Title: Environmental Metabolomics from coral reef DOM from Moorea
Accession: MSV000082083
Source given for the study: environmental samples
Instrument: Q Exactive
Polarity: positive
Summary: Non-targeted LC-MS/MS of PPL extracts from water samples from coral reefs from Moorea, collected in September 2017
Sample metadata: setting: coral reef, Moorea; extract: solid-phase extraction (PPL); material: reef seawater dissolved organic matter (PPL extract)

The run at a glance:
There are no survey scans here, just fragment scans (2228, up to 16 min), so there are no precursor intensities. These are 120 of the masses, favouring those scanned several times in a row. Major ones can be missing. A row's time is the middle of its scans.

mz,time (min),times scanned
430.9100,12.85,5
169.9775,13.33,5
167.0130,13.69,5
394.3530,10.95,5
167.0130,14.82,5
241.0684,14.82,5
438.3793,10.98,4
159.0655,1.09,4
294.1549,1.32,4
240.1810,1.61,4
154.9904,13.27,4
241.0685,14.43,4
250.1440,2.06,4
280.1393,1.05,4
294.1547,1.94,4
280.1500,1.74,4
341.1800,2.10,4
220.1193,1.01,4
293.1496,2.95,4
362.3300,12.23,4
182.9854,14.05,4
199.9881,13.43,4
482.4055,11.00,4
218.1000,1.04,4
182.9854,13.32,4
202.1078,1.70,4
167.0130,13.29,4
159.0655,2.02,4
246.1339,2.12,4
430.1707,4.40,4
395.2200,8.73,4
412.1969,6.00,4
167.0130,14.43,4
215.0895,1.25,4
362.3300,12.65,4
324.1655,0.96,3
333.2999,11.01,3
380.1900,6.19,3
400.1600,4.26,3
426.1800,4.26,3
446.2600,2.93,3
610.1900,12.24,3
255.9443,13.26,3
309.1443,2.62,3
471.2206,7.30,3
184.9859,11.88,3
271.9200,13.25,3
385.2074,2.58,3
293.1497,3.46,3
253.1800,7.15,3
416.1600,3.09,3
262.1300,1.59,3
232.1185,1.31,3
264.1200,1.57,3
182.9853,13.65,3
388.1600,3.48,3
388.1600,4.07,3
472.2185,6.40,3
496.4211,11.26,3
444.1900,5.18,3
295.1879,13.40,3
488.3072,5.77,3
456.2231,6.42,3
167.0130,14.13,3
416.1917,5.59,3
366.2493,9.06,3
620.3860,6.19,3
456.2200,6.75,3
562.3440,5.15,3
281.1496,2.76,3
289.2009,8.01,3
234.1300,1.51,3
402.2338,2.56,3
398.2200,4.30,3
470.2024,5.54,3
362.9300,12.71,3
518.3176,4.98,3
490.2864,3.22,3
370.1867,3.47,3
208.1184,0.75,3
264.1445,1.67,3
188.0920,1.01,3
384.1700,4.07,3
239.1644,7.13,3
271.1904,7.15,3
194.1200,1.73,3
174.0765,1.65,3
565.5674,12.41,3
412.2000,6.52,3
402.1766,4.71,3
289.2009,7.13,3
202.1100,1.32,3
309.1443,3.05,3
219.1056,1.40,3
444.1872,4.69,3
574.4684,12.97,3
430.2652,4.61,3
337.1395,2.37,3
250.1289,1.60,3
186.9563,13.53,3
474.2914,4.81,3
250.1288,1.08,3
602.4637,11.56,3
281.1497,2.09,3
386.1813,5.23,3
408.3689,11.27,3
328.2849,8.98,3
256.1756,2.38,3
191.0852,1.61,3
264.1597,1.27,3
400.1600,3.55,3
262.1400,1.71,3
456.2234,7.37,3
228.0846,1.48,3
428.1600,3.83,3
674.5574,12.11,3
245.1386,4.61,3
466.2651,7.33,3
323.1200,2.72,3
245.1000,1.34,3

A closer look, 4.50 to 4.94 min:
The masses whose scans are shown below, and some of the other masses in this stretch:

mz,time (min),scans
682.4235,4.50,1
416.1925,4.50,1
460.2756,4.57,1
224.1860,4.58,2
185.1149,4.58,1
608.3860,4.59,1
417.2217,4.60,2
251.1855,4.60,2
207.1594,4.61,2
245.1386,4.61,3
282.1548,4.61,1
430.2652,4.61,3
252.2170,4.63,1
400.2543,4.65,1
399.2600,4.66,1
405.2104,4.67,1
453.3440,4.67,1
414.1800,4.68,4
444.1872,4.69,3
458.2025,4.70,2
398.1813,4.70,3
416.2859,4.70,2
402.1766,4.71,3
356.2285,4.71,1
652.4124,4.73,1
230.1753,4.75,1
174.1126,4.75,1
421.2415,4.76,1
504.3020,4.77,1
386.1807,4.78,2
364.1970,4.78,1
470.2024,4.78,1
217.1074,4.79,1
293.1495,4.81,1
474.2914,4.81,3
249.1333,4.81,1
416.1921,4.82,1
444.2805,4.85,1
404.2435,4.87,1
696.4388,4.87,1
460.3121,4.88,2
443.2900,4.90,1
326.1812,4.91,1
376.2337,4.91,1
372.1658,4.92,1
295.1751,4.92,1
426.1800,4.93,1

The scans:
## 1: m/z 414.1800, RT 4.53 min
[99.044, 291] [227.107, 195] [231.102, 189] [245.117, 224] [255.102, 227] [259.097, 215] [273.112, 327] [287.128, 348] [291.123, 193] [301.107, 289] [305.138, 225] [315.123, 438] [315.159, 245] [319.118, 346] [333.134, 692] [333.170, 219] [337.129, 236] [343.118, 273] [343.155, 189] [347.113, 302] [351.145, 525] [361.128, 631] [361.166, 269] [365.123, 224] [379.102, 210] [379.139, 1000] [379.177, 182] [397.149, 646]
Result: Likely metal adduct ion.

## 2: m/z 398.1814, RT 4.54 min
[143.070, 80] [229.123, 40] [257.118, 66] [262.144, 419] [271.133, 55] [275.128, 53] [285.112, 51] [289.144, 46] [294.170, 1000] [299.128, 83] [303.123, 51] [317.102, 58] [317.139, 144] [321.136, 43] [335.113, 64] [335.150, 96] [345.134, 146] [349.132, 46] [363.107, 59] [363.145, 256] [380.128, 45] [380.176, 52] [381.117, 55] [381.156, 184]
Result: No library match. Tentative formulas, best first: C19H28NO8+, score 0.89. If right, neutral C19H24O8, [M+NH4]+. Assuming C19H28NO8+: peaks explained: 363.145 C19H23O7+, 345.134 C19H21O6+, 335.150 C18H23O6+, 335.113 C17H19O7+, 317.139 C18H21O5+, 317.102 C17H17O6+, 303.123 C17H19O5+, 299.128 C18H19O4+, 294.170 C16H24NO4+, 289.144 C17H21O4+, 285.112 C17H17O4+, 275.128 C16H19O4+, 271.133 C17H19O3+, 262.144 C15H20NO3+, 257.118 C16H17O3+, 229.123 C15H17O2+, 143.070 C7H11O3+. Losses from the precursor: H2O + NH3 to 363.145.

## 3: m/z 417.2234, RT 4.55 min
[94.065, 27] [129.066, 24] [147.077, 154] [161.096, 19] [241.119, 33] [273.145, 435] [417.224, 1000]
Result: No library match. Tentative formulas, best first: C19H33N2O8+, score 0.82. If right, neutral C19H32N2O8, [M+H]+. Assuming C19H33N2O8+: peaks explained: 273.145 C12H21N2O5+, 241.119 C11H17N2O4+, 161.096 C11H13O+, 147.077 C5H11N2O3+, 129.066 C5H9N2O2+, 94.065 C6H8N+.

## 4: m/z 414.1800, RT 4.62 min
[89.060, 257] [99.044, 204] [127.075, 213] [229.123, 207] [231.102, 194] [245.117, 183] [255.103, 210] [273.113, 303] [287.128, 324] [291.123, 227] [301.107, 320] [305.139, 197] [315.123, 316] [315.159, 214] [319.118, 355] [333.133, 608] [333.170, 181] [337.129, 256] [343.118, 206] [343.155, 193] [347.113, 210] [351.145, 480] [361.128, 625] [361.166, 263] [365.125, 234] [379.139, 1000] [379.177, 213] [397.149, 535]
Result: Likely metal adduct ion.

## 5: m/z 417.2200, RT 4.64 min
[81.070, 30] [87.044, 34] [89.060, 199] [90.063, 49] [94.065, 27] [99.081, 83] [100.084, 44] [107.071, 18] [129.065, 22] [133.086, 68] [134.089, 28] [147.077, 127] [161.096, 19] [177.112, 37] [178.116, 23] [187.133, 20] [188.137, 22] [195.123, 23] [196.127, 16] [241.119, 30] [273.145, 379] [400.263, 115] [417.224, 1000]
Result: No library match. Formula: undetermined. Small ions: 147.077 C5H11N2O3+, 133.086 C6H13O3+, 129.065 C5H9N2O2+, 99.081 C6H11O+, 94.065 C6H8N+, 89.060 C4H9O2+, 87.044 C4H7O2+, 81.070 C6H9+. Commonly read as 133.086 (polyethylene glycol unit), 89.060 (polyethylene glycol unit), though other structures fit.

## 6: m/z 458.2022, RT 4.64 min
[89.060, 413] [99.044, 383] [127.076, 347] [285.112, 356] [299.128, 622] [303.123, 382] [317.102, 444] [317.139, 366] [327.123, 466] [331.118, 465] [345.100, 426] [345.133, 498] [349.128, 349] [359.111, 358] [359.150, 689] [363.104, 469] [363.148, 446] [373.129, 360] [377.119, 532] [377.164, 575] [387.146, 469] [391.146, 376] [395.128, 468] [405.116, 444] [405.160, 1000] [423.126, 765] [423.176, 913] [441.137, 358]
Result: The ion is C21H32NO10+. A better scan would help confirm this.

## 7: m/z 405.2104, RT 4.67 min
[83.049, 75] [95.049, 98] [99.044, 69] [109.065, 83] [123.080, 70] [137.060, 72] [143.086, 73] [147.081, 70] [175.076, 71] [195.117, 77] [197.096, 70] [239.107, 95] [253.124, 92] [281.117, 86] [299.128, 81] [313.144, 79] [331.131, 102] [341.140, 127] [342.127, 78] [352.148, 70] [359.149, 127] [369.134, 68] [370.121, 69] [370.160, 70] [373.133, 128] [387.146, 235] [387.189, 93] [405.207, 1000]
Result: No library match. Formula: undetermined. Small ions: 143.086 C11H11+, 123.080 C8H11O+, 109.065 C7H9O+, 99.044 C5H7O2+, 95.049 C6H7O+, 83.049 C5H7O+.

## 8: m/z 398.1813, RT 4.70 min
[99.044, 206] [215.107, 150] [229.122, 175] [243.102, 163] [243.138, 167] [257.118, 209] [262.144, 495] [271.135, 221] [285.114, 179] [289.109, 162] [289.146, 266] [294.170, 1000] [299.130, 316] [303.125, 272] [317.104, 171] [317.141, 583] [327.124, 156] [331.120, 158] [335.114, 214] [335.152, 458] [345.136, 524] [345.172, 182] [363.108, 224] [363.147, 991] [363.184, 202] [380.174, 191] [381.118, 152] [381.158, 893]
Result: Best ion formula, uncertain: C19H28NO8+. Another ion of the same compound would help confirm this.

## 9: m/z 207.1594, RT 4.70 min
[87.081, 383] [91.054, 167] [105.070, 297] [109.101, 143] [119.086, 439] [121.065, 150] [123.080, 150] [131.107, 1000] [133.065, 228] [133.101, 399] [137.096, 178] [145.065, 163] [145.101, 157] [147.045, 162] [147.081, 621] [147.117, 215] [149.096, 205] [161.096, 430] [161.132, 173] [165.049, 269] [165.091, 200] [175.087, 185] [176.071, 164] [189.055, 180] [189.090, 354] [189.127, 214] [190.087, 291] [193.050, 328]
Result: Ion C10H23O4+, likely [M+H]+ of C10H22O4; structure open.

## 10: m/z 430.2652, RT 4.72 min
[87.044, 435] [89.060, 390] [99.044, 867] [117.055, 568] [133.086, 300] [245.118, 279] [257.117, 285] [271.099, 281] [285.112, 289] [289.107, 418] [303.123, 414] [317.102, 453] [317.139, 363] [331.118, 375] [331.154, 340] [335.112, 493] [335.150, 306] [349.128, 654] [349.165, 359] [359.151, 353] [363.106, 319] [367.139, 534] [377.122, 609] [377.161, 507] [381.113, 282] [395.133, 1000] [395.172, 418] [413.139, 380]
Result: The ion is C18H40NO10+. A better scan would help confirm this. Much of the strong signal is not assigned to this ion.

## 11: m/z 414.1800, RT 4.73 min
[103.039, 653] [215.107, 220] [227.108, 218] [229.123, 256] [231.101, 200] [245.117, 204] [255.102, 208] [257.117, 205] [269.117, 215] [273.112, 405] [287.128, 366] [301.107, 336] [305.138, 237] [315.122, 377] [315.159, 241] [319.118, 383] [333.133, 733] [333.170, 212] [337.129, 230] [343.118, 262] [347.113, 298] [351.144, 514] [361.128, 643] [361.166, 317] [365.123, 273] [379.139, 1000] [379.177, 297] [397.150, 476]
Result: Likely metal adduct ion.

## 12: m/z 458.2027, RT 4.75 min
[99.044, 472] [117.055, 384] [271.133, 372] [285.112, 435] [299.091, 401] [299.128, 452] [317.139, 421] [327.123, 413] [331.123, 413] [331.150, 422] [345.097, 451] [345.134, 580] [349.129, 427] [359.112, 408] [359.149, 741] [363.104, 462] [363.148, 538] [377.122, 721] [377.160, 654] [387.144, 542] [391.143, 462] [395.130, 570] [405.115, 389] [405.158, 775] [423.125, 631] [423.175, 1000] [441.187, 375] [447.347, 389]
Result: Ion C21H32NO10+, likely [M+NH4]+ of C21H28O10; structure open.

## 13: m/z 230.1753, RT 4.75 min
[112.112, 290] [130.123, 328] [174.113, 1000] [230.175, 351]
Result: Likely Icaridin, CCC(C)OC(=O)N1CCCCC1CCO (C12H23NO3, [M+H]+). Likely class: Piperidines.
Peak assignments:
112.112 C7H14N+ (C5H10O3 lost)
130.123 C7H16NO+ (C5H8O2 lost)
174.113 C8H16NO3+ (C4H8 lost)
230.175 precursor
Ranked candidates for C12H23NO3 [M+H]+:
Icaridin, CCC(C)OC(=O)N1CCCCC1CCO: 0.81
none of these: 0.19

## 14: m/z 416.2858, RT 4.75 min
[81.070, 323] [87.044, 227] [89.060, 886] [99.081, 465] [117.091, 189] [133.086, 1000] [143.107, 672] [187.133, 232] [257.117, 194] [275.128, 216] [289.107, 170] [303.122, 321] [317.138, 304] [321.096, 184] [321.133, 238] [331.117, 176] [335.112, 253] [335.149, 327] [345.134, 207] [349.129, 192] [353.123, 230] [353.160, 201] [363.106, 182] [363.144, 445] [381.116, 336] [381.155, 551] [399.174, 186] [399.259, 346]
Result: Best ion formula, uncertain: C18H42NO9+. Much of the strong signal is not assigned to this ion.

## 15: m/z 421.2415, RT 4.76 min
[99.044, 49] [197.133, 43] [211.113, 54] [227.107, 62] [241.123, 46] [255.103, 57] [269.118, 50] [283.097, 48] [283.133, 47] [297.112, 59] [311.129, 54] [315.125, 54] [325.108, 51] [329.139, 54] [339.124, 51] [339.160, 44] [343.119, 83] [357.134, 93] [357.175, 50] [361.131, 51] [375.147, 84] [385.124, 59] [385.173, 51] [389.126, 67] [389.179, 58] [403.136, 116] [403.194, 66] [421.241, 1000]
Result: Best ion formula, uncertain: C18H38NaO9+. Another ion of the same compound would help confirm this.

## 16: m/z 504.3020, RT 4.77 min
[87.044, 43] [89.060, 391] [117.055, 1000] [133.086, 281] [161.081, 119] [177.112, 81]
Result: Likely COC(=O)COCCOCCOCCOCCOCCOCCOCCOCCOCCO (C21H42O12, [M+NH4]+). Likely class: Carboxylic acids and derivatives.
Peak assignments:
87.044 C4H7O2+
89.060 C4H9O2+
117.055 C5H9O3+
133.086 C6H13O3+
161.081 C7H13O4+
177.112 C8H17O4+
Ranked candidates for C21H42O12 [M+NH4]+:
COC(=O)COCCOCCOCCOCCOCCOCCOCCOCCOCCO: 0.78
none of these: 0.22

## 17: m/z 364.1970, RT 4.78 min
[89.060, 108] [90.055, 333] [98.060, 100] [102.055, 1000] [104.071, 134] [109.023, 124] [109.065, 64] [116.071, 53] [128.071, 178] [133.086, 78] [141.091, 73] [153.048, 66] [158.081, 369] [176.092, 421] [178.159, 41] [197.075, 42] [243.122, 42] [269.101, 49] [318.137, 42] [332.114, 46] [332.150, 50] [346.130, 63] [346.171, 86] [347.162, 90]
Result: Best ion formula, uncertain: C16H30NO8+.
Peak assignments:
89.060 C4H9O2+
90.055 C3H8NO2+
98.060 C5H8NO+
102.055 C4H8NO2+
104.071 C4H10NO2+
109.065 C7H9O+
116.071 C5H10NO2+
128.071 C6H10NO2+
133.086 C6H13O3+
141.091 C8H13O2+
158.081 C7H12NO3+
176.092 C7H14NO4+ (C9H16O4 lost)
178.159 C12H20N+ (C4H10O8 lost)
269.101 C13H17O6+

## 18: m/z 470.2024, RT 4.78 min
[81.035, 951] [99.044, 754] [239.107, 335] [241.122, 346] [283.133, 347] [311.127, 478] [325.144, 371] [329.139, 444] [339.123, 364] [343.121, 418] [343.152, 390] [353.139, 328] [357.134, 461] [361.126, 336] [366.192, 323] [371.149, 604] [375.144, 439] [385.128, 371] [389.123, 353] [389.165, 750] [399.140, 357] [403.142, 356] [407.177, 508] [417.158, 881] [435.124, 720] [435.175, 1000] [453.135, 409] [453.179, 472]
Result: The ion is C22H32NO10+.

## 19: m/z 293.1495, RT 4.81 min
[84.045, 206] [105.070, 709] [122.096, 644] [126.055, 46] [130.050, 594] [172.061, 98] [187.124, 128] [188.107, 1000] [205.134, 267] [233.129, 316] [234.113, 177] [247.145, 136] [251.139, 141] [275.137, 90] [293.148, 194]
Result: Likely 2-acetamido-5-oxo-5-(2-phenylethylamino)pentanoic acid, CC(=O)NC(CCC(=O)NCCc1ccccc1)C(=O)O (C15H20N2O4, [M+H]+). Likely class: Carboxylic acids and derivatives.
Peak assignments:
84.045 C4H6NO+
105.070 C8H9+ (C7H12N2O4 lost)
122.096 C8H12N+ (C7H9NO4 lost)
126.055 C6H8NO2+ (C9H13NO2 lost)
130.050 C5H8NO3+ (C10H13NO lost)
172.061 C7H10NO4+ (C8H11N lost)
187.124 C12H15N2+ (C3H6O4 lost)
188.107 C12H14NO+ (C3H7NO3 lost)
205.134 C12H17N2O+ (C3H4O3 lost)
233.129 C13H17N2O2+ (C2H4O2 lost)
234.113 C13H16NO3+ (C2H5NO lost)
251.139 C13H19N2O3+ (C2H2O lost)
293.148 precursor
Ranked candidates for C15H20N2O4 [M+H]+:
2-acetamido-5-oxo-5-(2-phenylethylamino)pentanoic acid, CC(=O)NC(CCC(=O)NCCc1ccccc1)C(=O)O: 0.70
none of these: 0.30

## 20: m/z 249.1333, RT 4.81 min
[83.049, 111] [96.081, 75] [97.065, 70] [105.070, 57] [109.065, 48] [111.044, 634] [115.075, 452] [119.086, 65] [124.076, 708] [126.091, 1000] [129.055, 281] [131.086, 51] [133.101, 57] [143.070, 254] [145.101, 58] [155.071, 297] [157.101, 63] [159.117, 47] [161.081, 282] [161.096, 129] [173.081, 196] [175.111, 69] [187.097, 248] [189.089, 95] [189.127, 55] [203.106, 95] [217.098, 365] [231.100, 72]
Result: Ion C11H21O6+, likely [M+H]+ of C11H20O6; structure open.
Peak assignments:
83.049 C5H7O+ (C6H14O5 lost)
97.065 C6H9O+ (C5H12O5 lost)
105.070 C8H9+
109.065 C7H9O+
111.044 C6H7O2+
115.075 C6H11O2+ (C5H10O4 lost)
119.086 C9H11+
129.055 C6H9O3+ (C5H12O3 lost)
131.086 C10H11+
133.101 C10H13+
143.070 C7H11O3+ (C4H10O3 lost)
155.071 C8H11O3+
161.081 C7H13O4+ (C4H8O2 lost)
173.081 C8H13O4+ (C3H8O2 lost)
187.097 C9H15O4+ (C2H6O2 lost)

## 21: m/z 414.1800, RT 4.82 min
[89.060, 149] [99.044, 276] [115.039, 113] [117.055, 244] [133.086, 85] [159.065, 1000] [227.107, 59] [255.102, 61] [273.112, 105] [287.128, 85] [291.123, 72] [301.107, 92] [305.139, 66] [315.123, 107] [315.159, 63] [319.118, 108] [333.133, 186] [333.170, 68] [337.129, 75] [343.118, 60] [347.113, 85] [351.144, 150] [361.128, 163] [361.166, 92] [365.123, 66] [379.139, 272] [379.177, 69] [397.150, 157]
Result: Likely metal adduct ion. A better scan would help confirm this.

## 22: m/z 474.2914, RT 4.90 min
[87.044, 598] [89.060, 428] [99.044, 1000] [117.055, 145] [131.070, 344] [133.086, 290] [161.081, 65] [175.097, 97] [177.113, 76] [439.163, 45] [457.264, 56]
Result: Tentatively COC(=O)CCOCCOCCOCCOCCOCCOCCOCCOCCO or a related isomer (C20H40O11, [M+NH4]+).
Peak assignments:
87.044 C4H7O2+
89.060 C4H9O2+
99.044 C5H7O2+
117.055 C5H9O3+
131.070 C6H11O3+
133.086 C6H13O3+
161.081 C7H13O4+
175.097 C8H15O4+
177.113 C8H17O4+
457.264 C20H41O11+ (NH3 lost)
Ranked candidates for C20H40O11 [M+NH4]+:
COC(=O)CCOCCOCCOCCOCCOCCOCCOCCOCCO: 0.16
none of these: 0.84

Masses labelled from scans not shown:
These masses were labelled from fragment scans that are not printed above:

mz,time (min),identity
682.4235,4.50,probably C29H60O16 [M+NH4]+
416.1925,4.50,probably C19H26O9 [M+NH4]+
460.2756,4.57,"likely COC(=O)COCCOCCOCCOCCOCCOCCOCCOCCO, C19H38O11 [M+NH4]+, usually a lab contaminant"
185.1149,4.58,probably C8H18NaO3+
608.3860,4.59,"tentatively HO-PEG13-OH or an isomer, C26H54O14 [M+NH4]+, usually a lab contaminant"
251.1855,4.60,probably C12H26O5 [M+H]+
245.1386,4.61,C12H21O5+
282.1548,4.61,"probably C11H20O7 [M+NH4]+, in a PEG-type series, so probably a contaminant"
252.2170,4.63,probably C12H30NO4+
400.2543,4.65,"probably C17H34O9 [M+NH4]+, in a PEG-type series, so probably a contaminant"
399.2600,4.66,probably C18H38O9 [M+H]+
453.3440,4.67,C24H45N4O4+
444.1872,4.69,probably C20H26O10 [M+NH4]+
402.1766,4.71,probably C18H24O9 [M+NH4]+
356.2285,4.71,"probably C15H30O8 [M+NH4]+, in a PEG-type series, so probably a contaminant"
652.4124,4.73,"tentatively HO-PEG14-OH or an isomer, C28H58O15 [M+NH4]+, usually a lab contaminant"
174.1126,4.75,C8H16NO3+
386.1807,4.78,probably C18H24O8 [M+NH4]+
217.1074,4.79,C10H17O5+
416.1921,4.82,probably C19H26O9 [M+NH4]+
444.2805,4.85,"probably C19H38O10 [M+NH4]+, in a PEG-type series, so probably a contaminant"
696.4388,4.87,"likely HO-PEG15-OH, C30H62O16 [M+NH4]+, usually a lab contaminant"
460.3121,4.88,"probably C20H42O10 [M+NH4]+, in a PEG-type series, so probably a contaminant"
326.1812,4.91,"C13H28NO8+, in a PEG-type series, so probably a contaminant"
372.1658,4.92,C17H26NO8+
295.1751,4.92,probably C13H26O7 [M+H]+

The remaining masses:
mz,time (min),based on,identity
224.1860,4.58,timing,probably [M+NH4]+ of the molecule that gives 207.1594 (C10H22O4)
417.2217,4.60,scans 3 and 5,unlabelled
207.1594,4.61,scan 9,probably C10H22O4 [M+H]+
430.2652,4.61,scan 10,"probably C18H40NO10+ (the spectrum may be mixed), in a PEG-type series, so probably a contaminant"
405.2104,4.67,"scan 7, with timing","probably [M+Na]+ of the molecule that gives 400.2543 (C17H34O9), in a PEG-type series, so probably a contaminant"
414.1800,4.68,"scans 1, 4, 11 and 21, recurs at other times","probably a metal adduct ion (perhaps background, or a peak's tail)"
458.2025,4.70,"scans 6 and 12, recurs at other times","probably C21H28O10 [M+NH4]+ (perhaps background, or a peak's tail)"
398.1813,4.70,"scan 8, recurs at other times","tentatively C19H28NO8+ (perhaps background, or a peak's tail)"
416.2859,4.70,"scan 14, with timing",probably [M+NH4]+ of the molecule that gives 399.2600 (C18H38O9)
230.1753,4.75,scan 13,"likely Icaridin, C12H23NO3 [M+H]+"
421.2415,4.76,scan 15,tentatively C18H38NaO9+
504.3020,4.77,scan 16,"likely COC(=O)COCCOCCOCCOCCOCCOCCOCCOCCOCCO, C21H42O12 [M+NH4]+, usually a lab contaminant"
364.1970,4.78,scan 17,tentatively C16H30NO8+
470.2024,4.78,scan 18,probably C22H32NO10+
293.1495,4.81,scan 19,"likely 2-acetamido-5-oxo-5-(2-phenylethylamino)pentanoic acid, C15H20N2O4 [M+H]+"
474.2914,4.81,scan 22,"tentatively COC(=O)CCOCCOCCOCCOCCOCCOCCOCCOCCO or an isomer, C20H40O11 [M+NH4]+, usually a lab contaminant"
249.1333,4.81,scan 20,probably C11H20O6 [M+H]+
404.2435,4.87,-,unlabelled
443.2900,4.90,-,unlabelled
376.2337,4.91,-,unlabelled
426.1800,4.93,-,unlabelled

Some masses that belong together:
- At 4.61 min, 2 masses probably come from one molecule, C10H22O4: 207.1594 [M+H]+ and 224.1860 [M+NH4]+.
- At 4.65 min, 2 masses probably come from one molecule, C17H34O9, in a PEG-type series, so probably a contaminant: 400.2543 [M+NH4]+ and 405.2104 [M+Na]+.
- At 4.66 min, 2 masses probably come from one molecule, C18H38O9: 399.2600 [M+H]+ and 416.2859 [M+NH4]+.